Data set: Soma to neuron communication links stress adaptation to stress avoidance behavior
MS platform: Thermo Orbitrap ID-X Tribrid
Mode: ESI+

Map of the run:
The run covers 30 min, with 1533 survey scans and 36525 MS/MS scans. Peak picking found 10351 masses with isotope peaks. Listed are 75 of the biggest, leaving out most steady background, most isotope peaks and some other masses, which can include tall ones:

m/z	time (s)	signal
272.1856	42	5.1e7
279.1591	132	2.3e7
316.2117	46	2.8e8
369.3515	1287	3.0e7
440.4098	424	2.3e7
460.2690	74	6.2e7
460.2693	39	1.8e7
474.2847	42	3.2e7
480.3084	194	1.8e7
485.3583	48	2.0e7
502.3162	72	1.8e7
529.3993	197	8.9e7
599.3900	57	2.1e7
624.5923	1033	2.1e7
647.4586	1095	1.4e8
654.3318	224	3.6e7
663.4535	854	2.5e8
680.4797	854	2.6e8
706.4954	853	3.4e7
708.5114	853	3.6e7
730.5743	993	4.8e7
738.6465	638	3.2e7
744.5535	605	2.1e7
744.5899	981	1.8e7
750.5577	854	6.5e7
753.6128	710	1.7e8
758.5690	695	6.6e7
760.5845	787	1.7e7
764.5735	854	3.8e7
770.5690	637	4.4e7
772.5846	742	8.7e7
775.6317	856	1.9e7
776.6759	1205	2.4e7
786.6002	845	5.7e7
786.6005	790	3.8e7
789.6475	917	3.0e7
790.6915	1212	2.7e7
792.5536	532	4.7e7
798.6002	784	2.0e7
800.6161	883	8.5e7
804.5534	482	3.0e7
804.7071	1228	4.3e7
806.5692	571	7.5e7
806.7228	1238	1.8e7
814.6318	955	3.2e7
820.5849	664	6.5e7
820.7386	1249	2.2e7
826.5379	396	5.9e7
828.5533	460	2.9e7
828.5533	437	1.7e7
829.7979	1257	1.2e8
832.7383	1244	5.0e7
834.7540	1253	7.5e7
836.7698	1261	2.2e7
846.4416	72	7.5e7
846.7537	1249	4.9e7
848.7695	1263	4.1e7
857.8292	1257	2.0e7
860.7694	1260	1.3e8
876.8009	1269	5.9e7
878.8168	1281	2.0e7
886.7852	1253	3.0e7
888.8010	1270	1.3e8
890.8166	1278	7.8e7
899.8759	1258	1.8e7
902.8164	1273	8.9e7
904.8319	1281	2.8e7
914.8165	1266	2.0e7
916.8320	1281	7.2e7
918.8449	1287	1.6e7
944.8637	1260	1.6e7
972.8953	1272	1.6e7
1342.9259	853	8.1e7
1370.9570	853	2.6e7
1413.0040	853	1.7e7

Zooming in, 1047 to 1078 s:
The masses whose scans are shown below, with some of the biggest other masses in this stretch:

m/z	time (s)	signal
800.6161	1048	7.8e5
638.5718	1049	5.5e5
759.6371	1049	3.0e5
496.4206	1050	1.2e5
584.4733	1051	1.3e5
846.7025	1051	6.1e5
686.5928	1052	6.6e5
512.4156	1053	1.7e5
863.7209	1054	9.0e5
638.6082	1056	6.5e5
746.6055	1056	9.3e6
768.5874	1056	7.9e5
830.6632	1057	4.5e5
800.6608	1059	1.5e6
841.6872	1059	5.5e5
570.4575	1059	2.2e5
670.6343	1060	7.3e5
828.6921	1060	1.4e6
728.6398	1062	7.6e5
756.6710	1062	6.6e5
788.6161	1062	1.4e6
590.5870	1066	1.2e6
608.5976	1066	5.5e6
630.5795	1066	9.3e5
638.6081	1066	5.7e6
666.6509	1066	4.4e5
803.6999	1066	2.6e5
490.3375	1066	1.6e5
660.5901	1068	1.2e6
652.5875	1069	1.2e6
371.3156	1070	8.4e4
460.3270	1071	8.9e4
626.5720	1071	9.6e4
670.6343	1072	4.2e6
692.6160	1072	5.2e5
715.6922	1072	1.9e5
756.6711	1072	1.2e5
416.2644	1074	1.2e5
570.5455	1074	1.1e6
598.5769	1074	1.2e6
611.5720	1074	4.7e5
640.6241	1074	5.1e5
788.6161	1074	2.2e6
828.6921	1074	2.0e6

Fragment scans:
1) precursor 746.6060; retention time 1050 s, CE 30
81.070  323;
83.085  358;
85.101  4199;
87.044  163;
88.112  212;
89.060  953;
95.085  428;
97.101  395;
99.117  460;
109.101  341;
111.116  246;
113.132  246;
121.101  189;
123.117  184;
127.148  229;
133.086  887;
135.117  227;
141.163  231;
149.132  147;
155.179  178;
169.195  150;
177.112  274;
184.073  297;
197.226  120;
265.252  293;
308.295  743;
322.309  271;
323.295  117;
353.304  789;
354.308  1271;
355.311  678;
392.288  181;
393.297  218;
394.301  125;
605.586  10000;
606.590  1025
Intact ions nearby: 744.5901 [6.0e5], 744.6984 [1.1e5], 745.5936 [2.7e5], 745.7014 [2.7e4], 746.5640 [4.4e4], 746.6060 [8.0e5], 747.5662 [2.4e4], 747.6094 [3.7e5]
The ion is C42H85NO7P+. (p = 1.00). Class: Glycerophospholipids.
Peak assignments: 605.586 = C40H77O3+; 353.304 = C22H41O3+; 308.295 = C20H38NO+; 99.117 = C7H15+; 95.085 = C7H11+; 85.101 = C6H13+

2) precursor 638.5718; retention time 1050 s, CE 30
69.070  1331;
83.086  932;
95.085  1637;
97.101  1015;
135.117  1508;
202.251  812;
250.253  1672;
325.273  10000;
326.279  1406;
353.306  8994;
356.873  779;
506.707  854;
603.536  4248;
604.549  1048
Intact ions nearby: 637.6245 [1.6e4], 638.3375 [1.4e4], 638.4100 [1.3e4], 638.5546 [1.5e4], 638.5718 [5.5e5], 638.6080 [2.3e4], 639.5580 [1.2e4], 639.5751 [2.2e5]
diacylglycerol; DG 17:1_19:1; C39H72O5; [M+NH4]+. Chain lengths come from the fragments; sn-positions and double-bond positions are open.
Peak assignments: 325.273 = C20H37O3+; 250.253 = C17H32N+; 135.117 = C10H15+; 97.101 = C7H13+; 95.085 = C7H11+; 83.086 = C6H11+; 69.070 = C5H9+

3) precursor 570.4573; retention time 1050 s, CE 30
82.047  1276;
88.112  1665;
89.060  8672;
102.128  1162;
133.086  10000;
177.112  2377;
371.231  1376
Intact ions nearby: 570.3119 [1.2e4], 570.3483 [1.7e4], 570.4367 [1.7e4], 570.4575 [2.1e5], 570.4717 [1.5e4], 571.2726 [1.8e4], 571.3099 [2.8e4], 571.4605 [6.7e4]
C29H64NO9+; most likely C29H60O9 as [M+NH4]+. No structure assigned. (p = 0.94). Class: Organooxygen compounds.
Peak assignments: 177.112 = C8H17O4+; 133.086 = C6H13O3+; 89.060 = C4H9O2+
Possible structures for C29H60O9 [M+NH4]+ (probability): 0.26 CCCCCCCCCCCC(C)OCCOCCOCCOCCOCCOCCOCCOCCO; 0.14 CCCCCCCCCCCCCOCCOCCOCCOCCOCCOCCOCCOCCO; 0.04 CCCCCCCCCCC(CC)OCCOCCOCCOCCOCCOCCOCCOCCO (in silico); 0.03 CCCCCCC(CCCCCC)OCCOCCOCCOCCOCCOCCOCCOCCO (in silico); 0.53 none of these

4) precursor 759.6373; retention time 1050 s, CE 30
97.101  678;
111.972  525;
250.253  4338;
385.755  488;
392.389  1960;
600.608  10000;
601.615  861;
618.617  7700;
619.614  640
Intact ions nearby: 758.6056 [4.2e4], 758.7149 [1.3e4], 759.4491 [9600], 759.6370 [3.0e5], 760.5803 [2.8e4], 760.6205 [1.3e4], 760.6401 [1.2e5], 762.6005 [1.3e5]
Probably PE-Cer 41:1;O2, C43H87N2O6P, as [M+H]+. (p = 0.76).
Peak assignments: 619.614 = C40H79N2O2+; 618.617 = C41H80NO2+; 600.608 = C41H78NO+; 392.389 = C26H50NO+; 250.253 = C17H32N+; 97.101 = C7H13+

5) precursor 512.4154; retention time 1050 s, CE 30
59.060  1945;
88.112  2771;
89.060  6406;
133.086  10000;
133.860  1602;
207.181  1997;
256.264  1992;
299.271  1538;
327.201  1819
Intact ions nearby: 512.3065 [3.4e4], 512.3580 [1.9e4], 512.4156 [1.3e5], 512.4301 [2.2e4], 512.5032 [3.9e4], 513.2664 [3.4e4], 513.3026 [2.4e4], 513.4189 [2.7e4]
The ion is C26H58NO8+. (p = 0.96). Class: Organooxygen compounds.
Peak assignments: 327.201 = C14H31O8+; 256.264 = C16H34NO+; 133.086 = C6H13O3+; 89.060 = C4H9O2+

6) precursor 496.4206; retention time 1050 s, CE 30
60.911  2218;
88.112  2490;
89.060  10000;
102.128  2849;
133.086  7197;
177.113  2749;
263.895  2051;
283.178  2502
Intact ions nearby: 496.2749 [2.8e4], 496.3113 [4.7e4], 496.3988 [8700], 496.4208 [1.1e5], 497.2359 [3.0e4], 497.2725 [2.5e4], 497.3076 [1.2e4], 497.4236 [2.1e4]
The ion is C26H58NO7+. (p = 0.92)

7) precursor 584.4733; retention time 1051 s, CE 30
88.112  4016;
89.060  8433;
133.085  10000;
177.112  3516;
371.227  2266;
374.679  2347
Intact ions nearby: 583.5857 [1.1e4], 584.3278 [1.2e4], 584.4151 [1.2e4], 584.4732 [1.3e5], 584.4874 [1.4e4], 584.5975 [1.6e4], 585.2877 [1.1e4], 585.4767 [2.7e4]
The ion is C30H66NO9+. (p = 0.97). Class: Organooxygen compounds.
Peak assignments: 371.227 = C16H35O9+; 177.112 = C8H17O4+; 133.085 = C6H13O3+; 89.060 = C4H9O2+

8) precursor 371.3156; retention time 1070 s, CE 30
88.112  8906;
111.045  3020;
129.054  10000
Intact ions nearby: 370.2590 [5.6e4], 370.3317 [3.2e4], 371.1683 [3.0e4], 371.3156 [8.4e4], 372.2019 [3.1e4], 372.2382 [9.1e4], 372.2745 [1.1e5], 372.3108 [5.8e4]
Ion formula probably C22H43O4+. (p = 0.54) The spectrum may be mixed.
Peak assignments: 129.054 = C6H9O3+; 111.045 = C6H7O2+

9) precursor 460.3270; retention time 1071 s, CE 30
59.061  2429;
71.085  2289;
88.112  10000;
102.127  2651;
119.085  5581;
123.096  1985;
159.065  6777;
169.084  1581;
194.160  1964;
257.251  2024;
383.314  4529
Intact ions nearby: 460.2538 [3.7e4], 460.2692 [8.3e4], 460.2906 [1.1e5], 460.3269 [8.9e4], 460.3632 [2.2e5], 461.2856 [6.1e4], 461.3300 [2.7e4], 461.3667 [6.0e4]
Low-mass fragments fit 119.085 C9H11+, 102.127 C6H16N+, 88.112 C5H14N+, 71.085 C5H11+, 59.061 C2H7N2+. The spectrum may be mixed.

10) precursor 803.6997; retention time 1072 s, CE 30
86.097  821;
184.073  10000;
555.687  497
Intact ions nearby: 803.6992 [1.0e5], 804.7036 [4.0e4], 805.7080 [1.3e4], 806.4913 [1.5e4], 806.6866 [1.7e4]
C46H96N2O6P+; most likely C46H95N2O6P as [M+H]+. No structure assigned. (p = 0.87). Class: Sphingolipids.
Peak assignments: 184.073 = C5H15NO4P+; 86.097 = C5H12N+

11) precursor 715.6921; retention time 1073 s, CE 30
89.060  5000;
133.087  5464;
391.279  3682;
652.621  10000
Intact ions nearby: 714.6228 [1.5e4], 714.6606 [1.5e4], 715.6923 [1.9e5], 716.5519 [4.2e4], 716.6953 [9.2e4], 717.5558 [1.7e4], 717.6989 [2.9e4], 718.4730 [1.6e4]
Ion formula probably C43H91N2O5+. A better scan would help confirm this.

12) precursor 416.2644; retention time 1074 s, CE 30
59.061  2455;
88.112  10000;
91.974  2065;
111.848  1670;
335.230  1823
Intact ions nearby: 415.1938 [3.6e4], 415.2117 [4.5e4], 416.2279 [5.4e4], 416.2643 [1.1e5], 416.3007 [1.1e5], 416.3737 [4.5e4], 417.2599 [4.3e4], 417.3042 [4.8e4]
Low-mass fragments fit 88.112 C5H14N+, 59.061 C2H7N2+. The spectrum may be mixed.

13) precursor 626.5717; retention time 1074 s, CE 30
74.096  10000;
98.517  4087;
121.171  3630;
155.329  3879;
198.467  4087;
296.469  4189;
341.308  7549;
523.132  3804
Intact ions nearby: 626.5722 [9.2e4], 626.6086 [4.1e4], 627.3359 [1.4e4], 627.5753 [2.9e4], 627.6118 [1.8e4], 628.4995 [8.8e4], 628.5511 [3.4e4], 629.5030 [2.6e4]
Ion formula probably C38H76NO5+. Some main peaks are unassigned, so the spectrum may be mixed.

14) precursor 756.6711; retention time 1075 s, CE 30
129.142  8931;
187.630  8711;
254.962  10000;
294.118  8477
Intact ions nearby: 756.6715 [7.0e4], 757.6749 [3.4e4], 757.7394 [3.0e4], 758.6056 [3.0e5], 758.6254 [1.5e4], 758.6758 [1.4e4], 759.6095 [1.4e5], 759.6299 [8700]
Ion formula probably C45H90NO7+. A better scan would help confirm this. Some main peaks are unassigned, so the spectrum may be mixed.

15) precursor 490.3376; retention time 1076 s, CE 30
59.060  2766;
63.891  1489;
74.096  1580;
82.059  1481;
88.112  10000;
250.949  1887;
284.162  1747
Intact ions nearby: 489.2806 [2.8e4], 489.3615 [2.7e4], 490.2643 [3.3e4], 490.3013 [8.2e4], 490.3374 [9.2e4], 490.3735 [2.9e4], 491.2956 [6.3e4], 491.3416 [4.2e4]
Low-mass fragments fit 88.112 C5H14N+, 74.096 C4H12N+, 59.060 C2H7N2+. The spectrum may be mixed.

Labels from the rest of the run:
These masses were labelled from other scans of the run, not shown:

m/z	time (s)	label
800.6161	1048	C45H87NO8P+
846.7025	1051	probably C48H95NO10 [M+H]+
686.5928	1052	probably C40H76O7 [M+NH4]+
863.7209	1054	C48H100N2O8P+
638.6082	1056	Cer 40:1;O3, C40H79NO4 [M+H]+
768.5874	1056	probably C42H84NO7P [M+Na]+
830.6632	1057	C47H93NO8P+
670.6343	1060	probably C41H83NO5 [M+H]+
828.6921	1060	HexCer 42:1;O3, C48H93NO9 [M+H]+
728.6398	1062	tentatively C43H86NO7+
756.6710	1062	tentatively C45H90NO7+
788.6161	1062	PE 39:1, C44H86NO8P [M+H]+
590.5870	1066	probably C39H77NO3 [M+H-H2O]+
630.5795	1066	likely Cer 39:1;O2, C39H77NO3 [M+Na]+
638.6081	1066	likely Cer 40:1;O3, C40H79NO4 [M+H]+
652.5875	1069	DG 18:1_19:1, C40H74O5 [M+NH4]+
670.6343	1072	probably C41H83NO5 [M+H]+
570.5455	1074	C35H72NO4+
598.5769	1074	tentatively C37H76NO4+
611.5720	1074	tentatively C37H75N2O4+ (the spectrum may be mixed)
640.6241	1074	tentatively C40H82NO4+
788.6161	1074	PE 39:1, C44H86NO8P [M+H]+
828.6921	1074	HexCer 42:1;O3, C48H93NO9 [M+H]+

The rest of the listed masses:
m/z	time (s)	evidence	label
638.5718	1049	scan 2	DG 17:1_19:1, C39H72O5 [M+NH4]+
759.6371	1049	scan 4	likely PE-Cer 41:1;O2, C43H87N2O6P [M+H]+
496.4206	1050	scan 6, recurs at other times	C26H58NO7+ (perhaps background, or a peak's tail)
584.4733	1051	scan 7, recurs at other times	C30H66NO9+ (perhaps background, or a peak's tail)
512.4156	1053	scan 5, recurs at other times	C26H58NO8+ (perhaps background, or a peak's tail)
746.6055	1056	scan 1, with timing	probably [M+H]+ of the molecule that gives 768.5874 (C42H84NO7P)
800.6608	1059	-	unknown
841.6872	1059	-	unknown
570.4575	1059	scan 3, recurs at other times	probably C29H60O9 [M+NH4]+ (perhaps background, or a peak's tail)
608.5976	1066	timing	probably [M+H]+ of the molecule that gives 630.5795 (likely Cer 39:1;O2)
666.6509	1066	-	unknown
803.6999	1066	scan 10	probably C46H95N2O6P [M+H]+
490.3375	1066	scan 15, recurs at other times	unknown (perhaps background, or a peak's tail)
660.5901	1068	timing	probably [M+Na]+ of the molecule that gives 638.6081 (likely Cer 40:1;O3)
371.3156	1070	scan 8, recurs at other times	tentatively C22H43O4+ (the spectrum may be mixed) (perhaps background, or a peak's tail)
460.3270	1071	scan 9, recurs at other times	unknown (perhaps background, or a peak's tail)
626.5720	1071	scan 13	tentatively C38H76NO5+ (the spectrum may be mixed)
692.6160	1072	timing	probably [M+Na]+ of the molecule that gives 670.6343 (C41H83NO5)
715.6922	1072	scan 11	tentatively C43H91N2O5+
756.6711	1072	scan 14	tentatively C45H90NO7+ (the spectrum may be mixed)
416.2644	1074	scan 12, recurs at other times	unknown (perhaps background, or a peak's tail)

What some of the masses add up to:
- At 1056 s, 2 masses probably come from one molecule, C42H84NO7P: 768.5874 [M+Na]+ and 746.6055 [M+H]+.
- At 1066 s, 2 masses probably come from one molecule, likely Cer 40:1;O3 (C40H79NO4): 638.6081 [M+H]+ and 660.5901 [M+Na]+.
- At 1066 s, 2 masses probably come from one molecule, likely Cer 39:1;O2 (C39H77NO3): 630.5795 [M+Na]+ and 608.5976 [M+H]+.
- At 1072 s, 2 masses probably come from one molecule, C41H83NO5: 670.6343 [M+H]+ and 692.6160 [M+Na]+.